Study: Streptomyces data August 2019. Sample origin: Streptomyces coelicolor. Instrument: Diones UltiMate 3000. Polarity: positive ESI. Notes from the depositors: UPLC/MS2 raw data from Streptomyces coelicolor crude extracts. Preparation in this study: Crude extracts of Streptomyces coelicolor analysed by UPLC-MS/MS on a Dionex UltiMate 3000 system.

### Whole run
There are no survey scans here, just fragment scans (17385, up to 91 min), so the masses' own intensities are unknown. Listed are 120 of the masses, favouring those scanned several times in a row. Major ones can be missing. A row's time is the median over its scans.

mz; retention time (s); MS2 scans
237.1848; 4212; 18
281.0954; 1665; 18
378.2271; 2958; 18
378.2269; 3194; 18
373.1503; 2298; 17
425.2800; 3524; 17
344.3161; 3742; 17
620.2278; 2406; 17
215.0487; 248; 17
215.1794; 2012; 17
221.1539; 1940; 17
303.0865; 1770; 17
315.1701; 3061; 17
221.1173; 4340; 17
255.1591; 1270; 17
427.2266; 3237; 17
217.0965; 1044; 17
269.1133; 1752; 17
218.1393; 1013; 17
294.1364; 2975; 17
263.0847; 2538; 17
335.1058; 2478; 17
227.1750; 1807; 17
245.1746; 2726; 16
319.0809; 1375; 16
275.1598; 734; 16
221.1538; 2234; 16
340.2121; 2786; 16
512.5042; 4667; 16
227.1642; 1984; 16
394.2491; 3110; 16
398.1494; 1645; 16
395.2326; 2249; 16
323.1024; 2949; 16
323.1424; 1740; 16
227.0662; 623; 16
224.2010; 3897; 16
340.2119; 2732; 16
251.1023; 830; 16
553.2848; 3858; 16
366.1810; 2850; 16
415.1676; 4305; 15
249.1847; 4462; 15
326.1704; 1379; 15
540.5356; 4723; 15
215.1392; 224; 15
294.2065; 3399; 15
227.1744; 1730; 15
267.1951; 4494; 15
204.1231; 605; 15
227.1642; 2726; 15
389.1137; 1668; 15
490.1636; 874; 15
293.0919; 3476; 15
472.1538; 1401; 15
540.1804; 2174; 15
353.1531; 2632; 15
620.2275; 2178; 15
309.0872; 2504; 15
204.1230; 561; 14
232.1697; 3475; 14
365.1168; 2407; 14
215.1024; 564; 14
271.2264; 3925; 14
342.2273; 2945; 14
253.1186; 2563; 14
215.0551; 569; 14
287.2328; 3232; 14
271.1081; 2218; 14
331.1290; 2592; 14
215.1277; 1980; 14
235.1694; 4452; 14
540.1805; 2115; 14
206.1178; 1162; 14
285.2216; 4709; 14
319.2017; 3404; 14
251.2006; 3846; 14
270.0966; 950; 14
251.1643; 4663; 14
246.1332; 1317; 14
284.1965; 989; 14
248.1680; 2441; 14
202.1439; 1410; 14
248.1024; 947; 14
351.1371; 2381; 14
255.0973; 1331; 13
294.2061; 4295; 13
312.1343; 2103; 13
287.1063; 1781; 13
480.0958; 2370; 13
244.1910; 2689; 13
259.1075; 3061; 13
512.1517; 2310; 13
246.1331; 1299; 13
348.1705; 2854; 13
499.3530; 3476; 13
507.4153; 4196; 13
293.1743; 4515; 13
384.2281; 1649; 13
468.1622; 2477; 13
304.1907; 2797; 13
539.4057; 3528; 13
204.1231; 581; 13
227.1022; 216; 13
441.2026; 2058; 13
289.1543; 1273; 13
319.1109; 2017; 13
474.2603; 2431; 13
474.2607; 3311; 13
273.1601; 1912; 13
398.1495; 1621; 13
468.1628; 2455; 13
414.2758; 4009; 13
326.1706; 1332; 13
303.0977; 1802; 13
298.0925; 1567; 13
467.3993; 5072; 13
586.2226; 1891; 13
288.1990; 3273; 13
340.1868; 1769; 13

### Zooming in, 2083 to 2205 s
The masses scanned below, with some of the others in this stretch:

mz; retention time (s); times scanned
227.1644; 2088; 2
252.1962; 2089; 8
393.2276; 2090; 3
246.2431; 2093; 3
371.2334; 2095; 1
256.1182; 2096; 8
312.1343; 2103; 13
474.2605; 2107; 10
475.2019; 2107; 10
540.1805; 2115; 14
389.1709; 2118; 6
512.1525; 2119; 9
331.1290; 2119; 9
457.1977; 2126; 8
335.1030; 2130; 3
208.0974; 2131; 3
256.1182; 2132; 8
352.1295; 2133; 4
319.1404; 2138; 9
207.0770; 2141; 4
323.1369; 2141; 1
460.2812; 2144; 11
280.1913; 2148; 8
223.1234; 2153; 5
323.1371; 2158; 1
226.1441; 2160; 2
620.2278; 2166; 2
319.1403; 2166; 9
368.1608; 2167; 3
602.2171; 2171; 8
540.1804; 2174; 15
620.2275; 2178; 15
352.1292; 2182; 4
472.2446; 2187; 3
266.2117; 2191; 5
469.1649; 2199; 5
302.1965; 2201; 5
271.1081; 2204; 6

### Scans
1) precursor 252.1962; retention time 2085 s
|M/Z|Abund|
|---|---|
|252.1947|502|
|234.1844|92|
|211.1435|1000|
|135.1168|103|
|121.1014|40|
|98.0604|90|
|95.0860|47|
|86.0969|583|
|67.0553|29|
Ion formula probably C15H26NO2+.

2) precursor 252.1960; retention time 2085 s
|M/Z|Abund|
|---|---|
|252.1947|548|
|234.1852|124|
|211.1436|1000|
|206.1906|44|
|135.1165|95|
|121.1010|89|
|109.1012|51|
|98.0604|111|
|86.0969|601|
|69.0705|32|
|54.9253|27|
Ion formula probably C15H26NO2+.

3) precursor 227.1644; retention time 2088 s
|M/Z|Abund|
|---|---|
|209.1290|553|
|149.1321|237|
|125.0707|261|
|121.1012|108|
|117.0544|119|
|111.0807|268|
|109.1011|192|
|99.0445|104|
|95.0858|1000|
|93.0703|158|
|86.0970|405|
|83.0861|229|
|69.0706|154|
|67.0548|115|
Fragments with one fitting formula: 149.1321 C11H17+, 121.1012 C9H13+, 117.0544 C5H9O3+, 109.1011 C8H13+, 95.0858 C7H11+, 93.0703 C7H9+, 83.0861 C6H11+, 69.0706 C5H9+, 67.0548 C5H7+.

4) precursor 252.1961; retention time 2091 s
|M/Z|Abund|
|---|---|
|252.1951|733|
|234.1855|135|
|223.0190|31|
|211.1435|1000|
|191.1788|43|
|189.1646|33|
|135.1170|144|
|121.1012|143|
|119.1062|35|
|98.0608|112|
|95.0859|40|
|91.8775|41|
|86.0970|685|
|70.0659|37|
Ion formula probably C15H26NO2+. Estimated probability 0.85.
Assigned peaks:
86.0970 C5H12N+
95.0859 C7H11+
98.0608 C5H8NO+
121.1012 C9H13+
135.1170 C10H15+
191.1788 C14H23+ (CH3NO2 lost)
234.1855 C15H24NO+ (H2O lost)
252.1951 C15H26NO2+ precursor

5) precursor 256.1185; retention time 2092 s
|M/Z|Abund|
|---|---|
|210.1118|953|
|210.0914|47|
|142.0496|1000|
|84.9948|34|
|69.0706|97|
C12H18NO5+; most likely C12H17NO5 as [M+H]+. No structure assigned. Estimated probability 0.98. Likely class: Carboxylic acids and derivatives.
Assigned peaks:
69.0706 C5H9+
142.0496 C6H8NO3+
210.1118 C11H16NO3+ (CH2O2 lost)

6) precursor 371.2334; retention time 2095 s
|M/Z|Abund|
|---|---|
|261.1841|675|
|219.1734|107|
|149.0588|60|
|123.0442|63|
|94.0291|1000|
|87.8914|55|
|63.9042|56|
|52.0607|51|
Candidate ion formulas, none certain: C22H31N2O3+, score 0.57. The first would be C22H30N2O3 as [M+H]+. Assuming C22H31N2O3+: assigned product ions: 261.1841 C17H25O2+, 219.1734 C15H23O+, 149.0588 C9H9O2+, 123.0442 C7H7O2+, 94.0291 C5H4NO+.

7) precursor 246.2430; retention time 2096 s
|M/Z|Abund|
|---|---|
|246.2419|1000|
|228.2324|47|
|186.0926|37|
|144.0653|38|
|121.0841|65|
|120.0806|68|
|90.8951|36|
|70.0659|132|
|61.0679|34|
The ion is C14H32NO2+.

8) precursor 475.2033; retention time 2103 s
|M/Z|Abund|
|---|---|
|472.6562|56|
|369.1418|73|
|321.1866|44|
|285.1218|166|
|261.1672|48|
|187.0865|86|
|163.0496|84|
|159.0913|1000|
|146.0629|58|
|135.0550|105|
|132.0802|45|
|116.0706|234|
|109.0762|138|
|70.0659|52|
C23H31N4O5S+; most likely C23H30N4O5S as [M+H]+. No structure assigned. This scan alone may not settle the call. Estimated probability 0.88.
Structure candidates for C23H30N4O5S [M+H]+, most likely first:
CSCCC(NC(C)=O)C(=O)NC(Cc1c[nH]c2ccccc12)C(=O)N1CCCC1C(=O)O (in silico) (17%)
something else (83%)
Assigned peaks:
70.0659 C4H8N+
109.0762 C6H9N2+
116.0706 C5H10NO2+
132.0802 C9H10N+
135.0550 C7H7N2O+
146.0629 C6H12NOS+
159.0913 C10H11N2+
163.0496 C8H7N2O2+
187.0865 C11H11N2O+
369.1418 C20H21N2O5+

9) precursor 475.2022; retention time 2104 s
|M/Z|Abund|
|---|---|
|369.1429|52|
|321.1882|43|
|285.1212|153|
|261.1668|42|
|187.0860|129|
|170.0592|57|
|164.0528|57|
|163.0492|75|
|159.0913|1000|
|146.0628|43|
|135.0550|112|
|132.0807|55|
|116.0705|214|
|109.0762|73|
C23H31N4O5S+; most likely C23H30N4O5S as [M+H]+. No structure assigned. This scan alone may not settle the call. Estimated probability 0.90.
Structure candidates for C23H30N4O5S [M+H]+, most likely first:
CSCCC(NC(C)=O)C(=O)NC(Cc1c[nH]c2ccccc12)C(=O)N1CCCC1C(=O)O (in silico) (19%)
something else (81%)
Assigned peaks:
109.0762 C6H9N2+
116.0705 C5H10NO2+
132.0807 C9H10N+
135.0550 C7H7N2O+
146.0628 C6H12NOS+
159.0913 C10H11N2+
163.0492 C8H7N2O2+
164.0528 C9H10NS+
187.0860 C11H11N2O+
261.1668 C17H25S+
321.1882 C19H29O2S+
369.1429 C20H21N2O5+

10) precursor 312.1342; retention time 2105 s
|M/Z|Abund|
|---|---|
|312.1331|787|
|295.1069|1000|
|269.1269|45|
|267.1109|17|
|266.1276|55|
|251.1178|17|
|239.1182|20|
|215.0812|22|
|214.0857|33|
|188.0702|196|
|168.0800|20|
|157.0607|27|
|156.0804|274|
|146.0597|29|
C17H18N3O3+; most likely C17H17N3O3 as [M+H]+. No structure assigned. Estimated probability 0.84.
Assigned peaks:
156.0804 C11H10N+
188.0702 C11H10NO2+
266.1276 C16H16N3O+ (CH2O2 lost)
269.1269 C16H17N2O2+ (HNCO lost)
295.1069 C17H15N2O3+ (NH3 lost)
312.1331 C17H18N3O3+ precursor

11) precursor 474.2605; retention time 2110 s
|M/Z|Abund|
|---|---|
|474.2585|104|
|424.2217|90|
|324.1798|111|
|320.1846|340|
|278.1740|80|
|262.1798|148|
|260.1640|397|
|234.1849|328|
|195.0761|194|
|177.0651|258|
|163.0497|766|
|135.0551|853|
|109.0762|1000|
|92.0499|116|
C25H36N3O6+; most likely C25H35N3O6 as [M+H]+. No structure assigned. Estimated probability 0.95.
Assigned peaks:
92.0499 C6H6N+
109.0762 C6H9N2+
135.0551 C7H7N2O+
163.0497 C8H7N2O2+
177.0651 C9H9N2O2+
195.0761 C9H11N2O3+
234.1849 C15H24NO+
260.1640 C16H22NO2+
262.1798 C16H24NO2+
278.1740 C16H24NO3+
320.1846 C18H26NO4+
324.1798 C17H26NO5+
424.2217 C24H30N3O4+
474.2585 C25H36N3O6+ precursor

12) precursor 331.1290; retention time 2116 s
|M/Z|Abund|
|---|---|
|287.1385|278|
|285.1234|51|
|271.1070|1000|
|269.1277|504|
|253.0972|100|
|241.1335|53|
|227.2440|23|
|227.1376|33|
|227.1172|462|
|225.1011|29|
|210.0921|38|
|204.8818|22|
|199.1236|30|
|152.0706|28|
C17H19N2O5+; most likely C17H18N2O5 as [M+H]+. No structure assigned. Estimated probability 0.92.
Assigned peaks:
227.1172 C14H15N2O+
241.1335 C15H17N2O+ (C2H2O4 lost)
253.0972 C15H13N2O2+ (C2H6O3 lost)
269.1277 C16H17N2O2+ (CH2O3 lost)
271.1070 C15H15N2O3+ (C2H4O2 lost)
285.1234 C16H17N2O3+ (CH2O2 lost)
287.1385 C16H19N2O3+ (CO2 lost)

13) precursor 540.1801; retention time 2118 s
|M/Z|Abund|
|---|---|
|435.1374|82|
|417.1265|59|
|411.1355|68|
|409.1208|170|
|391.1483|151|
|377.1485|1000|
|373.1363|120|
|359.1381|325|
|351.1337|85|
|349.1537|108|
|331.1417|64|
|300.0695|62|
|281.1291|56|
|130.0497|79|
C27H30N3O7S+; most likely C27H29N3O7S as [M+H]+. No structure assigned. Estimated probability 0.95.
Assigned peaks:
130.0497 C5H8NO3+
300.0695 C16H14NO3S+
331.1417 C21H19N2O2+
349.1537 C21H21N2O3+
359.1381 C22H19N2O3+
377.1485 C22H21N2O4+
411.1355 C22H23N2O4S+
417.1265 C24H21N2O3S+
435.1374 C24H23N2O4S+

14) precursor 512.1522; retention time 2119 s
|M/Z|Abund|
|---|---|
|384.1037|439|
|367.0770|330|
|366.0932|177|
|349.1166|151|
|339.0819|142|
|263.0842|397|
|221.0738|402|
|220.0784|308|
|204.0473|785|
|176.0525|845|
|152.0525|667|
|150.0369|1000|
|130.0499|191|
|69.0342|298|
C22H30N3O7S2+; most likely C22H29N3O7S2 as [M+H]+. No structure assigned. Estimated probability 0.93.
Assigned peaks:
69.0342 C4H5O+
130.0499 C5H8NO3+
150.0369 C8H8NS+
152.0525 C8H10NS+
176.0525 C10H10NS+
204.0473 C11H10NOS+
220.0784 C12H14NOS+
221.0738 C11H13N2OS+
339.0819 C15H19N2O3S2+
349.1166 C20H17N2O4+
366.0932 C16H20N3O3S2+

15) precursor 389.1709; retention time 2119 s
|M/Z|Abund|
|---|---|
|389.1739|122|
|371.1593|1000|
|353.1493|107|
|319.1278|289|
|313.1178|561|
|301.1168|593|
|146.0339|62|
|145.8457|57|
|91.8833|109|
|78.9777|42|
Ion formula probably C20H25N2O6+. Estimated probability 0.61.
Assigned peaks:
301.1168 C16H17N2O4+ (C4H8O2 lost)
313.1178 C17H17N2O4+ (C3H8O2 lost)
319.1278 C16H19N2O5+ (C4H6O lost)
353.1493 C20H21N2O4+ (2 H2O lost)
371.1593 C20H23N2O5+ (H2O lost)
389.1739 C20H25N2O6+ precursor

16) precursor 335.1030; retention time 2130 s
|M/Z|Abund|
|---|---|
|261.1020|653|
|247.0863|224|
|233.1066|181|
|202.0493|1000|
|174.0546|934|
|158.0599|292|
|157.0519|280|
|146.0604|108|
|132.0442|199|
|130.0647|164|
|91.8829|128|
C19H15N2O4+; most likely C19H14N2O4 as [M+H]+. No structure assigned. Estimated probability 0.96.
Structure candidates for C19H14N2O4 [M+H]+, most likely first:
3-[2-(1H-indol-3-yloxy)-2-oxoethyl]indole-3-carboxylic acid, O=C(CC1(C(=O)O)C=Nc2ccccc21)Oc1c[nH]c2ccccc12 (5%)
bis(1H-indol-3-yl) propanedioate, O=C(CC(=O)Oc1c[nH]c2ccccc12)Oc1c[nH]c2ccccc12 (5%)
something else (90%)
Assigned peaks:
130.0647 C9H8N+
132.0442 C8H6NO+
146.0604 C9H8NO+
158.0599 C10H8NO+
174.0546 C10H8NO2+
202.0493 C11H8NO3+
233.1066 C16H13N2+
247.0863 C16H11N2O+ (C3H4O3 lost)
261.1020 C17H13N2O+ (C2H2O3 lost)

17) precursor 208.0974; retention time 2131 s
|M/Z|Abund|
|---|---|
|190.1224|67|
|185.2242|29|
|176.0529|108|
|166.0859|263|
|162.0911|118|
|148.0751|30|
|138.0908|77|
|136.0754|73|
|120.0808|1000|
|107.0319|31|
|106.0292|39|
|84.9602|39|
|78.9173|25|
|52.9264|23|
[M+H]+ of C11H13NO3; probably N-acetylphenylalanine, CC(=O)NC(Cc1ccccc1)C(=O)O or a near isomer. Estimated probability 0.74. Likely class: Carboxylic acids and derivatives.
Structure candidates for C11H13NO3 [M+H]+, most likely first:
N-acetylphenylalanine, CC(=O)NC(Cc1ccccc1)C(=O)O (45%)
something else (55%)
Assigned peaks:
120.0808 C8H10N+ (C3H4O3 lost)
136.0754 C8H10NO+ (C3H4O2 lost)
138.0908 C8H12NO+ (C3H2O2 lost)
162.0911 C10H12NO+ (CH2O2 lost)
166.0859 C9H12NO2+ (C2H2O lost)

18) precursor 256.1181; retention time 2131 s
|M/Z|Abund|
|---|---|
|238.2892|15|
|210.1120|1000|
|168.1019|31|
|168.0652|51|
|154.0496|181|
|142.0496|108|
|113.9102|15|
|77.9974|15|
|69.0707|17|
C12H18NO5+; most likely C12H17NO5 as [M+H]+. No structure assigned. Estimated probability 0.99.
Assigned peaks:
142.0496 C6H8NO3+
154.0496 C7H8NO3+
168.0652 C8H10NO3+ (C4H8O2 lost)
210.1120 C11H16NO3+ (CH2O2 lost)

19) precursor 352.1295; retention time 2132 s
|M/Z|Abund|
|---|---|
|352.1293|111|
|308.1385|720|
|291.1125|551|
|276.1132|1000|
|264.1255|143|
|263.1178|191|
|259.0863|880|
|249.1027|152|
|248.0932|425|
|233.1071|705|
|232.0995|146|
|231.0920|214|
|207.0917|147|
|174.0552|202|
The ion is C19H18N3O4+. Estimated probability 0.97.
Assigned peaks:
174.0552 C10H8NO2+
207.0917 C14H11N2+
231.0920 C16H11N2+
233.1071 C16H13N2+
248.0932 C13H14NO4+
249.1027 C16H13N2O+
259.0863 C17H11N2O+ (C2H7NO3 lost)
263.1178 C17H15N2O+ (C2H3NO3 lost)
276.1132 C17H14N3O+ (C2H4O3 lost)
291.1125 C18H15N2O2+ (CH3NO2 lost)
308.1385 C18H18N3O2+ (CO2 lost)
352.1293 C19H18N3O4+ precursor

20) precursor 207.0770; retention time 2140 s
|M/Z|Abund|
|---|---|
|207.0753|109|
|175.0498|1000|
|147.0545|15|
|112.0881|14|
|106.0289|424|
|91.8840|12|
Ion formula probably C10H11N2O3+. Estimated probability 0.66.
Assigned peaks:
106.0289 C6H4NO+
175.0498 C9H7N2O2+ (CH4O lost)
207.0753 C10H11N2O3+ precursor

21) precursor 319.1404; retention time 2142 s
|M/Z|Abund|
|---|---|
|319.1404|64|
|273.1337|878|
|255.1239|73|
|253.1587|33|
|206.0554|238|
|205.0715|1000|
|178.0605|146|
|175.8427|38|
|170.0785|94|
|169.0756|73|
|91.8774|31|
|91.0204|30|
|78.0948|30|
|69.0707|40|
C15H19N4O4+; most likely C15H18N4O4 as [M+H]+. No structure assigned. Estimated probability 0.98. Likely class: Carboxylic acids and derivatives.
Structure candidates for C15H18N4O4 [M+H]+, most likely first:
CCC(C)C(NC(=O)c1ccc2nc(C)[nH]c(=O)c2n1)C(=O)O (in silico) (15%)
something else (85%)
Assigned peaks:
169.0756 C11H9N2+
178.0605 C8H8N3O2+
205.0715 C9H9N4O2+
206.0554 C9H8N3O3+
255.1239 C14H15N4O+ (CH2O2 + H2O lost)
273.1337 C14H17N4O2+ (CH2O2 lost)
319.1404 C15H19N4O4+ precursor

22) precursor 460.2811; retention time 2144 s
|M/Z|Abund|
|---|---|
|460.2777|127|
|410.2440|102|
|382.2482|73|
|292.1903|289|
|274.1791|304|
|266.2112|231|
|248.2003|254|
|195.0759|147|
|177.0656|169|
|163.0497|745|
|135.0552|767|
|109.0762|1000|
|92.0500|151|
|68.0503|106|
The ion is C25H38N3O5+. Estimated probability 0.96.
Assigned peaks:
68.0503 C4H6N+
92.0500 C6H6N+
109.0762 C6H9N2+
135.0552 C7H7N2O+
163.0497 C8H7N2O2+
177.0656 C9H9N2O2+
195.0759 C9H11N2O3+
248.2003 C16H26NO+
266.2112 C16H28NO2+
274.1791 C17H24NO2+
292.1903 C17H26NO3+
382.2482 C23H32N3O2+ (C2H6O3 lost)
410.2440 C24H32N3O3+
460.2777 C25H38N3O5+ precursor

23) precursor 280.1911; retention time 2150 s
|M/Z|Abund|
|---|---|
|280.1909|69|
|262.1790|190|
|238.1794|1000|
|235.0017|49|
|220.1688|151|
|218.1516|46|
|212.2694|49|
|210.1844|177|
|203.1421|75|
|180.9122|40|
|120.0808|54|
C16H26NO3+; most likely C16H25NO3 as [M+H]+. No structure assigned. Estimated probability 0.94.
Assigned peaks:
120.0808 C8H10N+
203.1421 C14H19O+ (C2H7NO2 lost)
210.1844 C13H24NO+ (C3H2O2 lost)
220.1688 C14H22NO+ (C2H4O2 lost)
238.1794 C14H24NO2+ (C2H2O lost)
262.1790 C16H24NO2+ (H2O lost)
280.1909 C16H26NO3+ precursor

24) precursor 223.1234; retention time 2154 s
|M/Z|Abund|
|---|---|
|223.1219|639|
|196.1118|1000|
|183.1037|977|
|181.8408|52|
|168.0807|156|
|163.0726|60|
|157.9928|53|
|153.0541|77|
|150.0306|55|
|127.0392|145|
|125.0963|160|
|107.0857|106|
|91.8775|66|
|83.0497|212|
Ion formula probably C15H15N2+. The call may need more than this one scan. Estimated probability 0.74.
Assigned peaks:
107.0857 C8H11+
168.0807 C12H10N+ (C3H5N lost)
196.1118 C14H14N+ (HCN lost)
223.1219 C15H15N2+ precursor

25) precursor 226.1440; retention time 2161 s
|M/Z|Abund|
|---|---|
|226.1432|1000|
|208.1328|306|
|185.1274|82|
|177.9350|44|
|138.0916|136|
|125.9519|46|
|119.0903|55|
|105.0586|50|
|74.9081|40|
C12H20NO3+; most likely C12H19NO3 as [M+H]+. No structure assigned. This scan alone may not settle the call. Estimated probability 0.91.
Assigned peaks:
138.0916 C8H12NO+ (C4H8O2 lost)
208.1328 C12H18NO2+ (H2O lost)
226.1432 C12H20NO3+ precursor

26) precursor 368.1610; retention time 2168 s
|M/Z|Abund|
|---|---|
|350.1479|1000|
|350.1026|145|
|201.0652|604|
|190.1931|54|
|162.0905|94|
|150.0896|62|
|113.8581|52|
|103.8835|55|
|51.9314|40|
Ion formula probably C20H22N3O4+. Estimated probability 0.57.
Assigned peaks:
162.0905 C10H12NO+
201.0652 C11H9N2O2+
350.1479 C20H20N3O3+ (H2O lost)

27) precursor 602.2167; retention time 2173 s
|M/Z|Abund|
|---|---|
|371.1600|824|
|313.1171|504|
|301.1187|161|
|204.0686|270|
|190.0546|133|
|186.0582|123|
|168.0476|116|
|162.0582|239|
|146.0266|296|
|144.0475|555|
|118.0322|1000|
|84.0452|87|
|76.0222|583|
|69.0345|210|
Fragments with one fitting formula: 84.0452 C4H6NO+, 69.0345 C4H5O+.

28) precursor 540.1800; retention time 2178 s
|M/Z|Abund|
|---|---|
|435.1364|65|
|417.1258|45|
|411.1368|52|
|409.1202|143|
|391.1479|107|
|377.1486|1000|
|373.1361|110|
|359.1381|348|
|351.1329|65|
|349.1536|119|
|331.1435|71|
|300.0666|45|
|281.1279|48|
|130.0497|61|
C27H30N3O7S+; most likely C27H29N3O7S as [M+H]+. No structure assigned. Estimated probability 0.95.
Assigned peaks:
130.0497 C5H8NO3+
281.1279 C17H17N2O2+
331.1435 C21H19N2O2+
349.1536 C21H21N2O3+
351.1329 C20H19N2O4+
359.1381 C22H19N2O3+
377.1486 C22H21N2O4+
411.1368 C22H23N2O4S+
417.1258 C24H21N2O3S+

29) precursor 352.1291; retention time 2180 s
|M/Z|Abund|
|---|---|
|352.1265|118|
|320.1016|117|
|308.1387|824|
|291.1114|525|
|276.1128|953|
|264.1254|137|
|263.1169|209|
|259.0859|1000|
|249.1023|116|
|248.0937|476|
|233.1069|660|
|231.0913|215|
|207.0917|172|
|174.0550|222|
The ion is C19H18N3O4+. Estimated probability 0.97.
Assigned peaks:
174.0550 C10H8NO2+
207.0917 C14H11N2+
231.0913 C16H11N2+
233.1069 C16H13N2+
249.1023 C16H13N2O+
259.0859 C17H11N2O+ (C2H7NO3 lost)
263.1169 C17H15N2O+ (C2H3NO3 lost)
276.1128 C17H14N3O+ (C2H4O3 lost)
291.1114 C18H15N2O2+ (CH3NO2 lost)
308.1387 C18H18N3O2+ (CO2 lost)
320.1016 C18H14N3O3+ (CH4O lost)
352.1265 C19H18N3O4+ precursor

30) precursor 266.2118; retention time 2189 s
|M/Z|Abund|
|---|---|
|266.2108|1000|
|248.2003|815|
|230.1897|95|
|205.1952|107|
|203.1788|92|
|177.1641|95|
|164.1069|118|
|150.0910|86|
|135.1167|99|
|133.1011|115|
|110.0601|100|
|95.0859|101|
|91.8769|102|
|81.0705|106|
C16H28NO2+; most likely C16H27NO2 as [M+H]+. No structure assigned. Estimated probability 0.84.
Assigned peaks:
81.0705 C6H9+
95.0859 C7H11+
110.0601 C6H8NO+
133.1011 C10H13+
135.1167 C10H15+
150.0910 C9H12NO+
164.1069 C10H14NO+
177.1641 C13H21+ (C3H7NO2 lost)
203.1788 C15H23+ (CH5NO2 lost)
205.1952 C15H25+ (CH3NO2 lost)
230.1897 C16H24N+ (2 H2O lost)
248.2003 C16H26NO+ (H2O lost)
266.2108 C16H28NO2+ precursor

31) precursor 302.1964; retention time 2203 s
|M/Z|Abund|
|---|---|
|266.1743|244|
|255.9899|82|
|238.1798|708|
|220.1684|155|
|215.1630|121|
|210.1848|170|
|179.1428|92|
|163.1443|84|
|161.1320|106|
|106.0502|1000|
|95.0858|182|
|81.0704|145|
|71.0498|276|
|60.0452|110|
C15H28NO5+; most likely C15H27NO5 as [M+H]+. No structure assigned. Estimated probability 0.99.
Assigned peaks:
60.0452 C2H6NO+
71.0498 C4H7O+
81.0704 C6H9+
95.0858 C7H11+
106.0502 C3H8NO3+
161.1320 C12H17+
179.1428 C12H19O+
210.1848 C13H24NO+ (C2H4O4 lost)
215.1630 C12H23O3+ (C3H5NO2 lost)
220.1684 C14H22NO+
238.1798 C14H24NO2+ (CH2O2 + H2O lost)
266.1743 C15H24NO3+ (2 H2O lost)

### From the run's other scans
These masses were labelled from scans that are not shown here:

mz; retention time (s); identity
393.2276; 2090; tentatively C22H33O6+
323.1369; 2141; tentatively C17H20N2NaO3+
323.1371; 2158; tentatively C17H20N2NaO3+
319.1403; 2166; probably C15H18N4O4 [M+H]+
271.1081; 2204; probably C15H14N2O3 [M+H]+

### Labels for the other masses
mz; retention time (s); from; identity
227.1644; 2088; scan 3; unknown
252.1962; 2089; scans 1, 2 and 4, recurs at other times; tentatively C15H26NO2+ (perhaps background, or a peak's tail)
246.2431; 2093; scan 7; probably C14H32NO2+
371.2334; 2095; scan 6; unknown
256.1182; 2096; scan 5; probably C12H17NO5 [M+H]+
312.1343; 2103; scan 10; probably C17H17N3O3 [M+H]+
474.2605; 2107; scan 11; probably C25H35N3O6 [M+H]+
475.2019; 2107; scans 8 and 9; probably C23H30N4O5S [M+H]+
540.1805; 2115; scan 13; probably C27H29N3O7S [M+H]+
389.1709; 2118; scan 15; tentatively C20H25N2O6+
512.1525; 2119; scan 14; probably C22H29N3O7S2 [M+H]+
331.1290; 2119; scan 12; probably C17H18N2O5 [M+H]+
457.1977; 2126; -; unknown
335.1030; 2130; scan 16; probably C19H14N2O4 [M+H]+
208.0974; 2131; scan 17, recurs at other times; likely N-acetylphenylalanine or an isomer, C11H13NO3 [M+H]+ (perhaps background, or a peak's tail)
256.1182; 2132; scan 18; probably C12H17NO5 [M+H]+
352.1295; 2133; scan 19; C19H18N3O4+
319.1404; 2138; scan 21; probably C15H18N4O4 [M+H]+
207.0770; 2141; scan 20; tentatively C10H11N2O3+
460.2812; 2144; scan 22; C25H38N3O5+
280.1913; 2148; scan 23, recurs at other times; probably C16H25NO3 [M+H]+ (perhaps background, or a peak's tail)
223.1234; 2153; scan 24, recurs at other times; tentatively C15H15N2+ (perhaps background, or a peak's tail)
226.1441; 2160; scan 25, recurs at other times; probably C12H19NO3 [M+H]+ (perhaps background, or a peak's tail)
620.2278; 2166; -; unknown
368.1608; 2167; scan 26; tentatively C20H22N3O4+
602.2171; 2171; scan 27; unknown
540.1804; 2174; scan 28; probably C27H29N3O7S [M+H]+
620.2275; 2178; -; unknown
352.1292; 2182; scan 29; C19H18N3O4+
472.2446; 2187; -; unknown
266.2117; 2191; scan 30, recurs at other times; probably C16H27NO2 [M+H]+ (perhaps background, or a peak's tail)
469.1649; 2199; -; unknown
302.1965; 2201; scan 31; probably C15H27NO5 [M+H]+